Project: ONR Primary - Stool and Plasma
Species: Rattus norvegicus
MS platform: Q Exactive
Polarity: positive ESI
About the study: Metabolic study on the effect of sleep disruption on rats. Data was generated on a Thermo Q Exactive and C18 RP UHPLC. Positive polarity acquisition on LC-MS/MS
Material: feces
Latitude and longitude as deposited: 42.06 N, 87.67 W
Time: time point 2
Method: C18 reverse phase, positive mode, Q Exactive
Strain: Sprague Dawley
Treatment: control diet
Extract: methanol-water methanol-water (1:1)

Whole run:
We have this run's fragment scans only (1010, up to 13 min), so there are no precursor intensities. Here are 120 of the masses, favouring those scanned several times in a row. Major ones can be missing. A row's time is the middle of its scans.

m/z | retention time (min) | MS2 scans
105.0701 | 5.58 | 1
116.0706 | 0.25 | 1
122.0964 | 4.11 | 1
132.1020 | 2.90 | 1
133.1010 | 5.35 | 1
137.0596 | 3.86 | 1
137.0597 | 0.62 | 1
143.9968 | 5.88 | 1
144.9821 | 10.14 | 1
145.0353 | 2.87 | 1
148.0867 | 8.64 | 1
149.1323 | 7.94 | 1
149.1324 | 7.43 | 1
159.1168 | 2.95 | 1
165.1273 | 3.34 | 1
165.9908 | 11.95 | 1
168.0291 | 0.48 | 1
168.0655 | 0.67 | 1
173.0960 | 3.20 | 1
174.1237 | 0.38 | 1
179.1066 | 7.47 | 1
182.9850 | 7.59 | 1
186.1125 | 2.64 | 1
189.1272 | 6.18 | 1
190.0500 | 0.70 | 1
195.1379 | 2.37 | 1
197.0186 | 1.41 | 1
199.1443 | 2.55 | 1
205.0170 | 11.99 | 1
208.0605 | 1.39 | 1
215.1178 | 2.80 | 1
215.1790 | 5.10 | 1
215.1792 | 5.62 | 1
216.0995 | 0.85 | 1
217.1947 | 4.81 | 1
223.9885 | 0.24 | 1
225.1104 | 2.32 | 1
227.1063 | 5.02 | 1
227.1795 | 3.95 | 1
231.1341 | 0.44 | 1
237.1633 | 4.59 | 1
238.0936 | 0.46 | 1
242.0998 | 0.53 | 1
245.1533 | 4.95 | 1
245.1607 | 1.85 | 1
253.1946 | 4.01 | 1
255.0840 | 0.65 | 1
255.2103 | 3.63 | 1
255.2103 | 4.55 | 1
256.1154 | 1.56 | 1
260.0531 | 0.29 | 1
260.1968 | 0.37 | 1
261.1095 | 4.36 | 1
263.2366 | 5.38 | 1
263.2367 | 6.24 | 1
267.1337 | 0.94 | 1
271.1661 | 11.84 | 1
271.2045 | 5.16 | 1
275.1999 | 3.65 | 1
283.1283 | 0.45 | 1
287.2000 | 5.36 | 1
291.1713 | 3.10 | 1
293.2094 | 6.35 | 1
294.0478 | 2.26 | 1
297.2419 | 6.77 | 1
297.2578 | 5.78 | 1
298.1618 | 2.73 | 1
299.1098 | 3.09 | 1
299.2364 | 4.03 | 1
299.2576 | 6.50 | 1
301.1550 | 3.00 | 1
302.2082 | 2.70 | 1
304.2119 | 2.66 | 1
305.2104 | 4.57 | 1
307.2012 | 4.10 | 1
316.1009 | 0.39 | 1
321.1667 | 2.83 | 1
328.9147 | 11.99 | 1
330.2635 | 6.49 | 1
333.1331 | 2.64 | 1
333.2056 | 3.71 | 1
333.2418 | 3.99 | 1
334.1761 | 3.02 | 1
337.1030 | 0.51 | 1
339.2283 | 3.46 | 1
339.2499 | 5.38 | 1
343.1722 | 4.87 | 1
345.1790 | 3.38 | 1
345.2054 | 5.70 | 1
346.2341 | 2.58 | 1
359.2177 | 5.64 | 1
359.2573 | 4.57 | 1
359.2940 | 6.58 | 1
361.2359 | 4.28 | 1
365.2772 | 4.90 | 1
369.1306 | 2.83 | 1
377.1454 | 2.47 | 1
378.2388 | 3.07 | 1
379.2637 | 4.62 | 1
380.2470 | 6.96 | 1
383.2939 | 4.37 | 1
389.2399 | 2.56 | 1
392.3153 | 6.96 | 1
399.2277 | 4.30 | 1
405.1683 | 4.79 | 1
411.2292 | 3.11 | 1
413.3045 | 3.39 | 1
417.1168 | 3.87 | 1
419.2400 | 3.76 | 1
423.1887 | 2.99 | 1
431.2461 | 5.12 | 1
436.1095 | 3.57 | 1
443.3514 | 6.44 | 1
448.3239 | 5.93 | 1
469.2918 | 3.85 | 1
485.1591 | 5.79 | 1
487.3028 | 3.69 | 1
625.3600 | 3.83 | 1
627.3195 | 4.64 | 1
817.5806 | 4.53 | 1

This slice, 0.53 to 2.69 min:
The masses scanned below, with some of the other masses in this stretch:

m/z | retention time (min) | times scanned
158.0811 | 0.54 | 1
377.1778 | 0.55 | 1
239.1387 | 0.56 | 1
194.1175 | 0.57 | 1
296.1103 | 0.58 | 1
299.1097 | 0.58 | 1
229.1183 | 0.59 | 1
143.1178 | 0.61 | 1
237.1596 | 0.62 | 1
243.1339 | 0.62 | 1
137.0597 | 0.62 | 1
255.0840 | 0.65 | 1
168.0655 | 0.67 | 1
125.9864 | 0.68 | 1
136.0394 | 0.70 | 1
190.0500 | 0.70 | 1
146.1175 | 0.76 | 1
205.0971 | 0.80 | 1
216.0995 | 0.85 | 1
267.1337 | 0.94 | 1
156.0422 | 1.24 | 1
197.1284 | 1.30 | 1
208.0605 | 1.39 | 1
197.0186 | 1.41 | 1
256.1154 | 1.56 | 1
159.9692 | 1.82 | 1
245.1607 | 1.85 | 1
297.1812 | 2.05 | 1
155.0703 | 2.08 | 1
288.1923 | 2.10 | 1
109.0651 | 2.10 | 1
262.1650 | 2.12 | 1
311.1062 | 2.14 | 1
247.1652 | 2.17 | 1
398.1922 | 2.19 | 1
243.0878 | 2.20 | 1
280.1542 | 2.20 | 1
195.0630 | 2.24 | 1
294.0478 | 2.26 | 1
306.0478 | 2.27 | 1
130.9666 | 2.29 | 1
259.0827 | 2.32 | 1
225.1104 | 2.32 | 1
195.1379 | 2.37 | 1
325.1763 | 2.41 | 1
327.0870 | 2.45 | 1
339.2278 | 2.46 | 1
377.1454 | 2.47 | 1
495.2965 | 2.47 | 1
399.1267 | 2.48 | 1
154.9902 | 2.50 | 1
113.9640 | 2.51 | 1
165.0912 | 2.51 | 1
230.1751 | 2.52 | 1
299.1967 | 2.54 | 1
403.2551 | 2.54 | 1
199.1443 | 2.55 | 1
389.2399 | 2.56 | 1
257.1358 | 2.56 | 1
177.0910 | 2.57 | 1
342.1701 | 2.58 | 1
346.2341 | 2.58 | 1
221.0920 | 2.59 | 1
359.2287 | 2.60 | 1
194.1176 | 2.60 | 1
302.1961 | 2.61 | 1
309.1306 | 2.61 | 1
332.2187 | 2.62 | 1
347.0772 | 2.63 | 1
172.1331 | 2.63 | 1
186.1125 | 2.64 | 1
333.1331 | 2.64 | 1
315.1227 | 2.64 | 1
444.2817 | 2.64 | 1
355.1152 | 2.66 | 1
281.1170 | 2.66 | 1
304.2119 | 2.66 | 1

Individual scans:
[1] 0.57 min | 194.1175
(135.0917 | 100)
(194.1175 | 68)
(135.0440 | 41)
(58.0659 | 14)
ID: Tentative composition C11H16NO2+.

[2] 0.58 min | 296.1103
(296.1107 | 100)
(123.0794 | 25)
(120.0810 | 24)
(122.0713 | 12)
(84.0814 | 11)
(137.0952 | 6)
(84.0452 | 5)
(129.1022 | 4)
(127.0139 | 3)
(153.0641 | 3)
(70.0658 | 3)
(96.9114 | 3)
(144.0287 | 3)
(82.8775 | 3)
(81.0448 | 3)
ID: Tentative composition C12H19NNaO6+. This ion alone may not settle the call.
Peak formulas, by exact mass:
70.0658 = C4H8N+
84.0452 = C4H6NO+
84.0814 = C5H10N+
120.0810 = C8H10N+ (C4H9NaO6 lost)
144.0287 = C5H6NO4+ (C7H13NaO2 lost)
296.1107 = C12H19NNaO6+ precursor

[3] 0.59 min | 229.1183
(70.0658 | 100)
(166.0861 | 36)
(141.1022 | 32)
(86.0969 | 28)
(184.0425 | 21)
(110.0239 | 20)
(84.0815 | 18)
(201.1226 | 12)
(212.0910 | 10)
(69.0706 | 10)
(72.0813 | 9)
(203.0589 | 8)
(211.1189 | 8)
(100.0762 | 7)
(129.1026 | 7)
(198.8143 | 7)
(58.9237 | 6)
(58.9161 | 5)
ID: C10H17N2O4+; most likely C10H16N2O4 as [M+H]+. No structure assigned. Likely class: Carboxylic acids and derivatives.
Peak formulas, by exact mass:
69.0706 = C5H9+ (C5H8N2O4 lost)
70.0658 = C4H8N+ (C6H9NO4 lost)
72.0813 = C4H10N+ (C6H7NO4 lost)
84.0815 = C5H10N+ (C5H7NO4 lost)
86.0969 = C5H12N+ (C5H5NO4 lost)
100.0762 = C5H10NO+ (C5H7NO3 lost)
110.0239 = C5H4NO2+ (C5H13NO2 lost)
129.1026 = C6H13N2O+ (C4H4O3 lost)
141.1022 = C7H13N2O+ (C3H4O3 lost)
166.0861 = C9H12NO2+ (CH5NO2 lost)
212.0910 = C10H14NO4+ (NH3 lost)

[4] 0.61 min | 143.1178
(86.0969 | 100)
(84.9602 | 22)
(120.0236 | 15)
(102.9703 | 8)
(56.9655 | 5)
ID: C7H15N2O+; most likely C7H14N2O as [M+H]+. No structure assigned.
Peak formulas, by exact mass:
86.0969 = C5H12N+ (C2H3NO lost)

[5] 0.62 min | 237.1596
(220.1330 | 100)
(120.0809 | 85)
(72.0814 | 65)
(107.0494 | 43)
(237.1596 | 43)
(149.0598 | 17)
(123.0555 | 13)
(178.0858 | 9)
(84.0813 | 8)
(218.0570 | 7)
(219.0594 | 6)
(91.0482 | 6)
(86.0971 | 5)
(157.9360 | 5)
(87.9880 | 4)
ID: [M+H]+ of C13H20N2O2; best candidate, uncertain: N-(4-aminobutyl)-3-(4-hydroxyphenyl)propanimidic acid, NCCCCNC(=O)CCc1ccc(O)cc1.
Ranked candidates for C13H20N2O2 [M+H]+:
N-(4-aminobutyl)-3-(4-hydroxyphenyl)propanimidic acid, NCCCCNC(=O)CCc1ccc(O)cc1, p=64%
N-(4-aminobutyl)-3-(2-hydroxyphenyl)propanamide, NCCCCNC(=O)CCc1ccccc1O, p=3%
other, p=33%
Peak formulas, by exact mass:
72.0814 = C4H10N+ (C9H11NO2 lost)
84.0813 = C5H10N+ (C8H11NO2 lost)
86.0971 = C5H12N+ (C8H9NO2 lost)
107.0494 = C7H7O+ (C6H14N2O lost)
120.0809 = C8H10N+ (C5H11NO2 lost)
123.0555 = C6H7N2O+ (C7H14O lost)
149.0598 = C9H9O2+ (C4H12N2 lost)
178.0858 = C10H12NO2+ (C3H9N lost)
220.1330 = C13H18NO2+ (NH3 lost)
237.1596 = C13H21N2O2+ precursor

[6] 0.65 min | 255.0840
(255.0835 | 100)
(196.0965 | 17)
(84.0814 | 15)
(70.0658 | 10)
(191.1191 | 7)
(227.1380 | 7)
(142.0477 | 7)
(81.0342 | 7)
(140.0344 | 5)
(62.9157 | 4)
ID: Fragments with one fitting formula: 84.0814 C5H10N+, 81.0342 C5H5O+, 70.0658 C4H8N+. No confident formula. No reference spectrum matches.

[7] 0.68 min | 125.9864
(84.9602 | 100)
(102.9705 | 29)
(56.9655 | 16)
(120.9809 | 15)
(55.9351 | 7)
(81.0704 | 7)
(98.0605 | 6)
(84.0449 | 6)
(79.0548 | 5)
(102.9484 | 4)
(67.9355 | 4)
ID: Probably not a sample metabolite as such: calcium adduct ion, CaC3H4NO2+.

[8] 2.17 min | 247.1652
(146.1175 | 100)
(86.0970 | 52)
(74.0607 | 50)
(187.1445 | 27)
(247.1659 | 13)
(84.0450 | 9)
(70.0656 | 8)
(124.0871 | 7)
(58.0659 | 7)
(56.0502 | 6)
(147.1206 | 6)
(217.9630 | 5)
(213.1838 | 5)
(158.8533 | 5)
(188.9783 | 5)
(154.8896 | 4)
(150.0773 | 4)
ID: C11H23N2O4+; most likely C11H22N2O4 as [M+H]+. No structure assigned. Likely class: Carboxylic acids and derivatives.
Ranked candidates for C11H22N2O4 [M+H]+:
COC(=O)C(CC(C)C)NC(=O)C(N)C(C)O (in silico), p=10%
CCC(C)C(NC(=O)C(N)C(C)O)C(=O)OC (in silico), p=3%
other, p=87%
Peak formulas, by exact mass:
56.0502 = C3H6N+ (C8H17NO4 lost)
58.0659 = C3H8N+ (C8H15NO4 lost)
70.0656 = C4H8N+ (C7H15NO4 lost)
74.0607 = C3H8NO+ (C8H15NO3 lost)
84.0450 = C4H6NO+ (C7H17NO3 lost)
86.0970 = C5H12N+ (C6H11NO4 lost)
146.1175 = C7H16NO2+ (C4H7NO2 lost)
187.1445 = C9H19N2O2+ (C2H4O2 lost)
247.1659 = C11H23N2O4+ precursor

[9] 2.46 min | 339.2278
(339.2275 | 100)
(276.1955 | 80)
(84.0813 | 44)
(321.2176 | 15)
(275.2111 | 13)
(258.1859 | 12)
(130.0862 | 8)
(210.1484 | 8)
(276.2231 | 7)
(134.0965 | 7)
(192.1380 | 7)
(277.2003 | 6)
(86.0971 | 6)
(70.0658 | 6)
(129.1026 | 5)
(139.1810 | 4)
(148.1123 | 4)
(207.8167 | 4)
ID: Tentative composition C18H31N2O4+.
Ranked candidates for C18H30N2O4 [M+H]+:
NC(CCCCn1cccc1CCCCCCCC(=O)O)C(=O)O (in silico), p=16%
other, p=84%
Peak formulas, by exact mass:
70.0658 = C4H8N+
84.0813 = C5H10N+
86.0971 = C5H12N+
129.1026 = C6H13N2O+
130.0862 = C6H12NO2+
134.0965 = C9H12N+
148.1123 = C10H14N+ (C8H17NO4 lost)
192.1380 = C12H18NO+ (C6H13NO3 lost)
210.1484 = C12H20NO2+ (C6H11NO2 lost)
258.1859 = C17H24NO+
275.2111 = C17H27N2O+ (CH2O2 + H2O lost)
276.1955 = C17H26NO2+ (CH5NO2 lost)
321.2176 = C18H29N2O3+ (H2O lost)
339.2275 = C18H31N2O4+ precursor

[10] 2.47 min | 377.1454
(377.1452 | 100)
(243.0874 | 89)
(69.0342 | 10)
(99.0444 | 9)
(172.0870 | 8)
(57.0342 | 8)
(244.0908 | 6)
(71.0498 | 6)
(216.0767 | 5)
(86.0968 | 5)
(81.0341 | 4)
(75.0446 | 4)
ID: Level 2: Riboflavin | C17H20N4O6 | [M+H]+ | Cc1cc2nc3c(=O)[nH]c(=O)nc-3n(CC(O)C(O)C(O)CO)c2cc1C. Compound class: Organoheterocyclic compounds / Pteridines and derivatives.
Peak formulas, by exact mass:
57.0342 = C3H5O+
69.0342 = C4H5O+
71.0498 = C4H7O+
75.0446 = C3H7O2+
81.0341 = C5H5O+
99.0444 = C5H7O2+
172.0870 = C10H10N3+
216.0767 = C11H10N3O2+ (C6H11NO4 lost)
377.1452 = C17H21N4O6+ precursor

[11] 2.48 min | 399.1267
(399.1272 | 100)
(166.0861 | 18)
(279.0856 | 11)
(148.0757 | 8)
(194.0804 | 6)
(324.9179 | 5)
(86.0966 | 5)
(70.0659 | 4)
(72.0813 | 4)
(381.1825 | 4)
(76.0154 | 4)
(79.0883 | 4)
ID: Elutes with scan 10, and together they fit one molecule, C17H20N4O6, as [M+H]+ there and [M+Na]+ here. Likely Riboflavin, Cc1cc2nc3c(=O)[nH]c(=O)nc-3n(CC(O)C(O)C(O)CO)c2cc1C (C17H20N4O6, [M+Na]+).
Ranked candidates for C17H20N4O6 [M+Na]+:
Riboflavin, Cc1cc2nc3c(=O)[nH]c(=O)nc-3n(CC(O)C(O)C(O)CO)c2cc1C, p=82%
other, p=18%
Peak formulas, by exact mass:
70.0659 = C4H8N+
72.0813 = C4H10N+
76.0154 = C3H3NNa+
86.0966 = C5H12N+
148.0757 = C9H10NO+
166.0861 = C9H12NO2+
399.1272 = C17H20N4NaO6+ precursor

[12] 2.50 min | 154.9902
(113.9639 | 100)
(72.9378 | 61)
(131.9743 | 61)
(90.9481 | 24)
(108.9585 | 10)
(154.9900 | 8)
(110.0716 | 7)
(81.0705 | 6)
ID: Reads as inorganic or metal-containing ion.

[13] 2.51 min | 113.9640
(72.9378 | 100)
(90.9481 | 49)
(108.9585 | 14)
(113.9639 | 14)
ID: Probably not a sample metabolite as such: iron adduct ion, FeC2H4NO+.

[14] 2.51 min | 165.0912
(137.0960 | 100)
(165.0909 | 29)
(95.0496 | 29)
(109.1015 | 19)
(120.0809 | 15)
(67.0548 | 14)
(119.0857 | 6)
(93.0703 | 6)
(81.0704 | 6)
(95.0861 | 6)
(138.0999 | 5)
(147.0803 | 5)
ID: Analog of Safranal (CC1=C(C=O)C(C)(C)CC=C1); mass difference +13.9793, +O -H2. 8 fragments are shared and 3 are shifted. That gives C10H12O2 ([M+H]+). Probably CH2 oxidized to a carbonyl; the site is not known. The scaffold is a hypothesis.
Peak formulas, by exact mass:
67.0548 = C5H7+ (C5H6O2 lost)
81.0704 = C6H9+ (C4H4O2 lost)
93.0703 = C7H9+ (C3H4O2 lost)
95.0496 = C6H7O+ (C4H6O lost)
95.0861 = C7H11+ (C3H2O2 lost)
109.1015 = C8H13+ (C2O2 lost)
137.0960 = C9H13O+ (CO lost)
147.0803 = C10H11O+ (H2O lost)
165.0909 = C10H13O2+ precursor

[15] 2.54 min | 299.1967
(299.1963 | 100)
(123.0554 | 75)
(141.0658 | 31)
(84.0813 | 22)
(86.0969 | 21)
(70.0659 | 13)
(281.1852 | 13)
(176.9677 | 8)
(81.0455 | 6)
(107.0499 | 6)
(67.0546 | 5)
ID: Tentative composition C15H27N2O4+.
Peak formulas, by exact mass:
67.0546 = C5H7+
70.0659 = C4H8N+
81.0455 = C4H5N2+
84.0813 = C5H10N+
86.0969 = C5H12N+
107.0499 = C7H7O+ (C8H20N2O3 lost)
123.0554 = C6H7N2O+ (C9H20O3 lost)
141.0658 = C6H9N2O2+ (C9H18O2 lost)
281.1852 = C15H25N2O3+ (H2O lost)
299.1963 = C15H27N2O4+ precursor

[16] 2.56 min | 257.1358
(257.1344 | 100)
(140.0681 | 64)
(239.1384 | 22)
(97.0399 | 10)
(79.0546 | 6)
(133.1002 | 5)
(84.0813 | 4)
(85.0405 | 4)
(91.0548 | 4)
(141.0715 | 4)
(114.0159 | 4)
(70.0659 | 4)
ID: Fragments with one fitting formula: 97.0399 C4H5N2O+, 91.0548 C7H7+, 84.0813 C5H10N+, 79.0546 C6H7+. No confident formula. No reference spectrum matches.

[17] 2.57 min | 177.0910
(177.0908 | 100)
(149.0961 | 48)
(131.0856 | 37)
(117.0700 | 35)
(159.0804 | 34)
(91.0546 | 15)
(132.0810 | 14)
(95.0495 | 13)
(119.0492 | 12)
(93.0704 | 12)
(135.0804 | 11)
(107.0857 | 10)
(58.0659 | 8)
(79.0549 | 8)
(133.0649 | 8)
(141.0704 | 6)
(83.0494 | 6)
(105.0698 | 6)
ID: C11H13O2+; most likely C11H12O2 as [M+H]+. No structure assigned.
Ranked candidates for C11H12O2 [M+H]+:
tetracyclo[6.3.0.02,6.05,9]undecane-3,11-dione, O=C1CC2C3CC(=O)C4C3CC2C14, p=6%
2,3a,5,6,7,7a-hexahydro-1H-cyclopenta[a]pentalene-3,4-dione, O=C1CCC2=C1C1C(=O)CCC1C2, p=4%
other, p=90%
Peak formulas, by exact mass:
79.0549 = C6H7+ (C5H6O2 lost)
83.0494 = C5H7O+ (C6H6O lost)
91.0546 = C7H7+ (C4H6O2 lost)
93.0704 = C7H9+ (C4H4O2 lost)
95.0495 = C6H7O+ (C5H6O lost)
105.0698 = C8H9+ (C3H4O2 lost)
107.0857 = C8H11+ (C3H2O2 lost)
117.0700 = C9H9+ (C2H4O2 lost)
119.0492 = C8H7O+ (C3H6O lost)
131.0856 = C10H11+ (CH2O2 lost)
133.0649 = C9H9O+ (C2H4O lost)
135.0804 = C9H11O+ (C2H2O lost)
141.0704 = C11H9+ (2 H2O lost)
149.0961 = C10H13O+ (CO lost)
159.0804 = C11H11O+ (H2O lost)
177.0908 = C11H13O2+ precursor

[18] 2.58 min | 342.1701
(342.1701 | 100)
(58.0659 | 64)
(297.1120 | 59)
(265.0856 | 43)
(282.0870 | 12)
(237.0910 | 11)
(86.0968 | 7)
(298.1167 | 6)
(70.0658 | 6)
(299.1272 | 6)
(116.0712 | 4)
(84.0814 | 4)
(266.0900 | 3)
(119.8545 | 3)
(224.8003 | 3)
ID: Ion formula C20H24NO4+; adduct and structure open. Likely class: Aporphines.
Peak formulas, by exact mass:
58.0659 = C3H8N+
70.0658 = C4H8N+
84.0814 = C5H10N+
86.0968 = C5H12N+
116.0712 = C5H10NO2+
237.0910 = C16H13O2+ (C4H11NO2 lost)
265.0856 = C17H13O3+
297.1120 = C18H17O4+ (C2H7N lost)
299.1272 = C18H19O4+ (C2H5N lost)
342.1701 = C20H24NO4+ precursor

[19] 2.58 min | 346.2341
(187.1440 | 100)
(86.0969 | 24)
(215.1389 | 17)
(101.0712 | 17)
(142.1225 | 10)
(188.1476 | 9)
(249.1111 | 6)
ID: C16H32N3O5+; most likely C16H31N3O5 as [M+H]+. No structure assigned. Likely class: Polypeptides.
Ranked candidates for C16H31N3O5 [M+H]+:
Thr-Ile-Ile, CCC(C)C(NC(=O)C(NC(=O)C(N)C(C)O)C(C)CC)C(=O)O, p=13%
Thr-Ile-Leu, CCC(C)C(NC(=O)C(N)C(C)O)C(=O)NC(CC(C)C)C(=O)O, p=7%
Thr-Leu-Ile, CCC(C)C(NC(=O)C(CC(C)C)NC(=O)C(N)C(C)O)C(=O)O, p=5%
other, p=75%
Peak formulas, by exact mass:
86.0969 = C5H12N+
101.0712 = C4H9N2O+
142.1225 = C8H16NO+
187.1440 = C9H19N2O2+ (C7H13NO3 lost)
215.1389 = C10H19N2O3+ (C6H13NO2 lost)

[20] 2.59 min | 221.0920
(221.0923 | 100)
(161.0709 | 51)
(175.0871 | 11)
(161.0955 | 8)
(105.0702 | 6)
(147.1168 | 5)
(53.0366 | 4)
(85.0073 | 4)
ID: C11H13N2O3+; most likely C11H12N2O3 as [M+H]+. No structure assigned.
Peak formulas, by exact mass:
105.0702 = C8H9+ (C3H4N2O3 lost)
161.0709 = C9H9N2O+ (C2H4O2 lost)
175.0871 = C10H11N2O+ (CH2O2 lost)
221.0923 = C11H13N2O3+ precursor

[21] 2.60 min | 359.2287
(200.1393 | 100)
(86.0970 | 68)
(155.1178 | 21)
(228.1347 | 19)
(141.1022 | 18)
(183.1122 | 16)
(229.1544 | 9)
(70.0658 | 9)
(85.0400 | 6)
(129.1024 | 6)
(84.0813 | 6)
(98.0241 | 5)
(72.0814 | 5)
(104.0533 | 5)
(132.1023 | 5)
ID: [M+H]+ of C16H30N4O5; a weak lead is Asn-Ile-Leu, CCC(C)C(NC(=O)C(N)CC(N)=O)C(=O)NC(CC(C)C)C(=O)O or something close to it. Likely class: Polypeptides.
Peak formulas, by exact mass:
70.0658 = C4H8N+
72.0814 = C4H10N+
84.0813 = C5H10N+
85.0400 = C3H5N2O+
86.0970 = C5H12N+
98.0241 = C4H4NO2+
129.1024 = C6H13N2O+
132.1023 = C6H14NO2+
141.1022 = C7H13N2O+
155.1178 = C8H15N2O+
183.1122 = C9H15N2O2+ (C7H16N2O3 lost)
200.1393 = C9H18N3O2+ (C7H13NO3 lost)
228.1347 = C10H18N3O3+ (C6H13NO2 lost)
229.1544 = C11H21N2O3+ (C5H10N2O2 lost)

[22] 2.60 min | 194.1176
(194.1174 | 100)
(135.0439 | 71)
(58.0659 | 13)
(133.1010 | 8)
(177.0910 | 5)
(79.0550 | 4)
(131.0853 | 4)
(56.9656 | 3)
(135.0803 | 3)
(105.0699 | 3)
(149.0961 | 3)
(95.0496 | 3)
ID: [M]+ of C11H16NO2; best candidate, uncertain: (4-carboxyphenyl)methyl-trimethylazanium, C[N+](C)(C)Cc1ccc(C(=O)O)cc1.
Ranked candidates for C11H16NO2 [M]+:
(4-carboxyphenyl)methyl-trimethylazanium, C[N+](C)(C)Cc1ccc(C(=O)O)cc1, p=54%
(3-carboxyphenyl)methyl-trimethylazanium, C[N+](C)(C)Cc1cccc(C(=O)O)c1, p=6%
other, p=40%
Peak formulas, by exact mass:
58.0659 = C3H8N+ (C8H8O2 lost)
79.0550 = C6H7+ (C5H9NO2 lost)
95.0496 = C6H7O+ (C5H9NO lost)
105.0699 = C8H9+ (C3H7NO2 lost)
131.0853 = C10H11+ (CH5NO2 lost)
133.1010 = C10H13+ (CH3NO2 lost)
135.0439 = C8H7O2+ (C3H9N lost)
135.0803 = C9H11O+ (C2H5NO lost)
149.0961 = C10H13O+ (CH3NO lost)
177.0910 = C11H13O2+ (NH3 lost)
194.1174 = C11H16NO2+ precursor

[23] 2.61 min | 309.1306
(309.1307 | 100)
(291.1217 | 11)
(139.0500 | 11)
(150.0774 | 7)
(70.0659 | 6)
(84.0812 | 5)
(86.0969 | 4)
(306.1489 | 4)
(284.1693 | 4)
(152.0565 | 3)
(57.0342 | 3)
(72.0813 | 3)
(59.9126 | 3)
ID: Neutral losses: H2O to 291.1217. Fragments with one fitting formula: 150.0774 C6H8N5+, 139.0500 C6H7N2O2+, 86.0969 C5H12N+, 84.0812 C5H10N+, 72.0813 C4H10N+. No confident formula. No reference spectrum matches.

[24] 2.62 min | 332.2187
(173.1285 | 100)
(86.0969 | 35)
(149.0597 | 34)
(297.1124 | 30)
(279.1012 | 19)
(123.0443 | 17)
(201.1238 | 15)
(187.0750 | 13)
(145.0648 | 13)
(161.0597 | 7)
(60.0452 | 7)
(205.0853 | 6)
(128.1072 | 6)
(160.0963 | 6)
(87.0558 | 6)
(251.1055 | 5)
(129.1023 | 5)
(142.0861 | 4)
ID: [M+H]+ of C15H29N3O5; a weak lead is Ser-Ile-Ile, CCC(C)C(NC(=O)C(NC(=O)C(N)CO)C(C)CC)C(=O)O or something close to it. Likely class: Carboxylic acids and derivatives.
Ranked candidates for C15H29N3O5 [M+H]+:
Ser-Ile-Ile, CCC(C)C(NC(=O)C(NC(=O)C(N)CO)C(C)CC)C(=O)O, p=9%
Ser-Leu-Leu, CC(C)CC(NC(=O)C(CC(C)C)NC(=O)C(N)CO)C(=O)O, p=4%
Ser-Ile-Leu, CCC(C)C(NC(=O)C(N)CO)C(=O)NC(CC(C)C)C(=O)O, p=3%
other, p=84%
Peak formulas, by exact mass:
60.0452 = C2H6NO+
86.0969 = C5H12N+
87.0558 = C3H7N2O+
123.0443 = C7H7O2+
128.1072 = C7H14NO+
129.1023 = C6H13N2O+
142.0861 = C7H12NO2+ (C8H18N2O3 lost)
145.0648 = C10H9O+
149.0597 = C9H9O2+
160.0963 = C7H14NO3+ (C8H16N2O2 lost)
161.0597 = C10H9O2+
173.1285 = C8H17N2O2+ (C7H13NO3 lost)
201.1238 = C9H17N2O3+ (C6H13NO2 lost)

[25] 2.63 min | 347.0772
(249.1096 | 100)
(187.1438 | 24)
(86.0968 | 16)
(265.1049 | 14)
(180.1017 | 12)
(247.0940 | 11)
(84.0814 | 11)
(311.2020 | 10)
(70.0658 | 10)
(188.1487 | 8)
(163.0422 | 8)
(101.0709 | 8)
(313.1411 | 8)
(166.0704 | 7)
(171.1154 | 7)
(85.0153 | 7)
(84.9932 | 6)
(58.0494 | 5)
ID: Fragments with one fitting formula: 101.0709 C4H9N2O+, 86.0968 C5H12N+, 84.0814 C5H10N+, 70.0658 C4H8N+. No confident formula. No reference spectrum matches.

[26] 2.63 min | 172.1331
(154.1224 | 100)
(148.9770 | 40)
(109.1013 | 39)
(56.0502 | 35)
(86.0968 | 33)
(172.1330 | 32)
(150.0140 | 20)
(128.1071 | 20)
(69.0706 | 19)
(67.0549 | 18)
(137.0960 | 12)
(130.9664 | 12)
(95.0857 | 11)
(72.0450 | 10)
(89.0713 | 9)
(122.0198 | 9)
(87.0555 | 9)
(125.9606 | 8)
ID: [M+H]+ of C9H17NO2; best candidate, uncertain: gabapentin, NCC1(CC(=O)O)CCCCC1.
Ranked candidates for C9H17NO2 [M+H]+:
gabapentin, NCC1(CC(=O)O)CCCCC1, p=68%
other, p=32%
Peak formulas, by exact mass:
56.0502 = C3H6N+ (C6H12O2 lost)
67.0549 = C5H7+ (C4H11NO2 lost)
69.0706 = C5H9+ (C4H9NO2 lost)
72.0450 = C3H6NO+ (C6H12O lost)
86.0968 = C5H12N+ (C4H6O2 lost)
95.0857 = C7H11+ (C2H7NO2 lost)
109.1013 = C8H13+ (CH5NO2 lost)
128.1071 = C7H14NO+ (C2H4O lost)
137.0960 = C9H13O+ (H2O + NH3 lost)
154.1224 = C9H16NO+ (H2O lost)
172.1330 = C9H18NO2+ precursor

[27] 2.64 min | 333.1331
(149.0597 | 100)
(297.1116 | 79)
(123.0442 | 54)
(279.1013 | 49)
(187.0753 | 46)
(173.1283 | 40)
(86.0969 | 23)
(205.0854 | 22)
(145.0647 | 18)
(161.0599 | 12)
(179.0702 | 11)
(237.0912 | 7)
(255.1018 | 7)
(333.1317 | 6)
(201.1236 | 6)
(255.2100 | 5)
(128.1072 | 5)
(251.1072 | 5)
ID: Neutral losses: 2 H2O to 297.1116, 3 H2O to 279.1013, C6H10O4 to 187.0753. Fragments with one fitting formula: 128.1072 C7H14NO+, 123.0442 C7H7O2+, 86.0969 C5H12N+. No confident formula. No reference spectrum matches.

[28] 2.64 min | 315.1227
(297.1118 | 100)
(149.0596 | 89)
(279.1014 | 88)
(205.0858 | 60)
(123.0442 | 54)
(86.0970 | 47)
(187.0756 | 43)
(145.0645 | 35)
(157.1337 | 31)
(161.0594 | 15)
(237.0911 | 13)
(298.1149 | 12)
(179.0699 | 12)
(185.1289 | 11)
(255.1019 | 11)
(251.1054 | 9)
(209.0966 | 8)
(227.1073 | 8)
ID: Neutral losses: H2O to 297.1118, 2 H2O to 279.1014, C2H4O2 to 255.1019. Fragments with one fitting formula: 157.1337 C8H17N2O+, 123.0442 C7H7O2+, 86.0970 C5H12N+. No confident formula. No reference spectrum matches.

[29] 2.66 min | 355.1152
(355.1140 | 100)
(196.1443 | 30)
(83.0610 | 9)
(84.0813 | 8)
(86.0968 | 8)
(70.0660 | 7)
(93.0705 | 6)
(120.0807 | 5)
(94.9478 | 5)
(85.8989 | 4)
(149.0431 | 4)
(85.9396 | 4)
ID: Fragments with one fitting formula: 120.0807 C8H10N+, 93.0705 C7H9+, 86.0968 C5H12N+, 84.0813 C5H10N+, 83.0610 C4H7N2+. No confident formula. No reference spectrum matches.

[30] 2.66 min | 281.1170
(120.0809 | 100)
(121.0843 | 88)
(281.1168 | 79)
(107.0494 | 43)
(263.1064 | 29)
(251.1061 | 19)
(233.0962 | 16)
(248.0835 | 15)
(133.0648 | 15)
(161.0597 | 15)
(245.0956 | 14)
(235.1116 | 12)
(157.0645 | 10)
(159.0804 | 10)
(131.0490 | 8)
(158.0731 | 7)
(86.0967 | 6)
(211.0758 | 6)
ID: Neutral losses: H2O to 263.1064, CH2O to 251.1061, 2 H2O to 245.0956, CH2O2 to 235.1116. Fragments with one fitting formula: 120.0809 C8H10N+, 107.0494 C7H7O+, 86.0967 C5H12N+. No confident formula. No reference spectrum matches.

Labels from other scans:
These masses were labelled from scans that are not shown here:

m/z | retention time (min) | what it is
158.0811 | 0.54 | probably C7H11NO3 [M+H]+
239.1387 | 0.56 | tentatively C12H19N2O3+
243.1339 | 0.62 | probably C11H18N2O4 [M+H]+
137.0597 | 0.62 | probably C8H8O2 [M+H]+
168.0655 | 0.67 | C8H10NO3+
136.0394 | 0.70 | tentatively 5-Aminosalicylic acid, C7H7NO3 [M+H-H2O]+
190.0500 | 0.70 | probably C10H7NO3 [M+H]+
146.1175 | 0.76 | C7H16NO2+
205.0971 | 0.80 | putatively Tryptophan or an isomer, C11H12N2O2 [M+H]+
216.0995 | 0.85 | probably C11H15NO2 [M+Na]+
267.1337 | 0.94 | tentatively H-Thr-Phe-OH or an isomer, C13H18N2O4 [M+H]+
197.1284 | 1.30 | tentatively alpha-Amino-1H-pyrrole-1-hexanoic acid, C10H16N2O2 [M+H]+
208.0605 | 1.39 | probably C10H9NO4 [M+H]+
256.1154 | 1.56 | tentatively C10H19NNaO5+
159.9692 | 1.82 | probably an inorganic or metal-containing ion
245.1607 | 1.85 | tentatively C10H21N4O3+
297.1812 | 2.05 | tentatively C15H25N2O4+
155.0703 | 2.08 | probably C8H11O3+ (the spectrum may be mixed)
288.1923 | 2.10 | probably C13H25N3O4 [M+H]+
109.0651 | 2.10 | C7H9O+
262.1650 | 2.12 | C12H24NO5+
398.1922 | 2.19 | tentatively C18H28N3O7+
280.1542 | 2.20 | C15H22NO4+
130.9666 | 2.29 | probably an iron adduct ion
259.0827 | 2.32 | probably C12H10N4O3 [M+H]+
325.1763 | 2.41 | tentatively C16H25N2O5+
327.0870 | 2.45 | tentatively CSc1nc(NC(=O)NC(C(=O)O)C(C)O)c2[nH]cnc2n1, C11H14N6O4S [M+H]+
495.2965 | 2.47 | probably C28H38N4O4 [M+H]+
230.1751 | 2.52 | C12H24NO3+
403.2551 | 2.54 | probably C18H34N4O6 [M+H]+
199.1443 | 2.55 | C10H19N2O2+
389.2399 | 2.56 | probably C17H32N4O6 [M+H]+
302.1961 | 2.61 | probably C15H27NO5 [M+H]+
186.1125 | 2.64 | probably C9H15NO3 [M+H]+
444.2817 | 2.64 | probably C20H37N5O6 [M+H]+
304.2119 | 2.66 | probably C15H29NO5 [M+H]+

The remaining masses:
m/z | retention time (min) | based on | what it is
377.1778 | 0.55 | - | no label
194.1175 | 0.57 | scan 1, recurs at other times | tentatively C11H16NO2+ (perhaps background, or a peak's tail)
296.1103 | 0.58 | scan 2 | tentatively C12H19NNaO6+
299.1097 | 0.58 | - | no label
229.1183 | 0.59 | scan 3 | probably C10H16N2O4 [M+H]+
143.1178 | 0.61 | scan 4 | probably C7H14N2O [M+H]+
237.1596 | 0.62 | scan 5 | tentatively N-(4-aminobutyl)-3-(4-hydroxyphenyl)propanimidic acid, C13H20N2O2 [M+H]+
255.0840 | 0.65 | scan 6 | no label
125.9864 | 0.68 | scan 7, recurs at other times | probably a calcium adduct ion (perhaps background, or a peak's tail)
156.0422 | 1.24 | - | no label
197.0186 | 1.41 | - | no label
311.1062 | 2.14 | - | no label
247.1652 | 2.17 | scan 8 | probably C11H22N2O4 [M+H]+
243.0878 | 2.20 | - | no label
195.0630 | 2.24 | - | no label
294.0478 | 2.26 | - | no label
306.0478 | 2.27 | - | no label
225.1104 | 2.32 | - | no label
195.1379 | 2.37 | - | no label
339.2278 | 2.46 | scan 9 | tentatively C18H31N2O4+
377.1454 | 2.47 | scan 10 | putatively Riboflavin, C17H20N4O6 [M+H]+
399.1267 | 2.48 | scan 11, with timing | probably [M+Na]+ of the molecule that gives 377.1454 (putatively Riboflavin)
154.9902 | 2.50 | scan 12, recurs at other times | probably an inorganic or metal-containing ion (perhaps background, or a peak's tail)
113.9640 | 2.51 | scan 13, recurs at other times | probably an iron adduct ion (perhaps background, or a peak's tail)
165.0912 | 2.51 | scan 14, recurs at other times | probably C10H12O2 [M+H]+ (perhaps background, or a peak's tail)
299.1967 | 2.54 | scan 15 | tentatively C15H27N2O4+
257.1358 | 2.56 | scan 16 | no label
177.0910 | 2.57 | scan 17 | probably C11H12O2 [M+H]+
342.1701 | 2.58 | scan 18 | C20H24NO4+
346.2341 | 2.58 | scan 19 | probably C16H31N3O5 [M+H]+
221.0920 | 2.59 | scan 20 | probably C11H12N2O3 [M+H]+
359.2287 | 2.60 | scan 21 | tentatively Asn-Ile-Leu or an isomer, C16H30N4O5 [M+H]+
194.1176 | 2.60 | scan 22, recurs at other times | tentatively (4-carboxyphenyl)methyl-trimethylazanium, C11H16NO2 [M]+, usually a lab contaminant (perhaps background, or a peak's tail)
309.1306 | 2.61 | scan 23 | no label
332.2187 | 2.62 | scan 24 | tentatively Ser-Ile-Ile or an isomer, C15H29N3O5 [M+H]+
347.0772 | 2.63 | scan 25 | no label
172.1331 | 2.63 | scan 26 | tentatively gabapentin, C9H17NO2 [M+H]+
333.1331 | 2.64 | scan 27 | no label
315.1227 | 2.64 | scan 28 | no label
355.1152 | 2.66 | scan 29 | no label
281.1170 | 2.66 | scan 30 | no label

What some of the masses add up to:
- At 2.47 min, 2 masses probably come from one molecule, putatively Riboflavin (C17H20N4O6): 377.1454 [M+H]+ and 399.1267 [M+Na]+.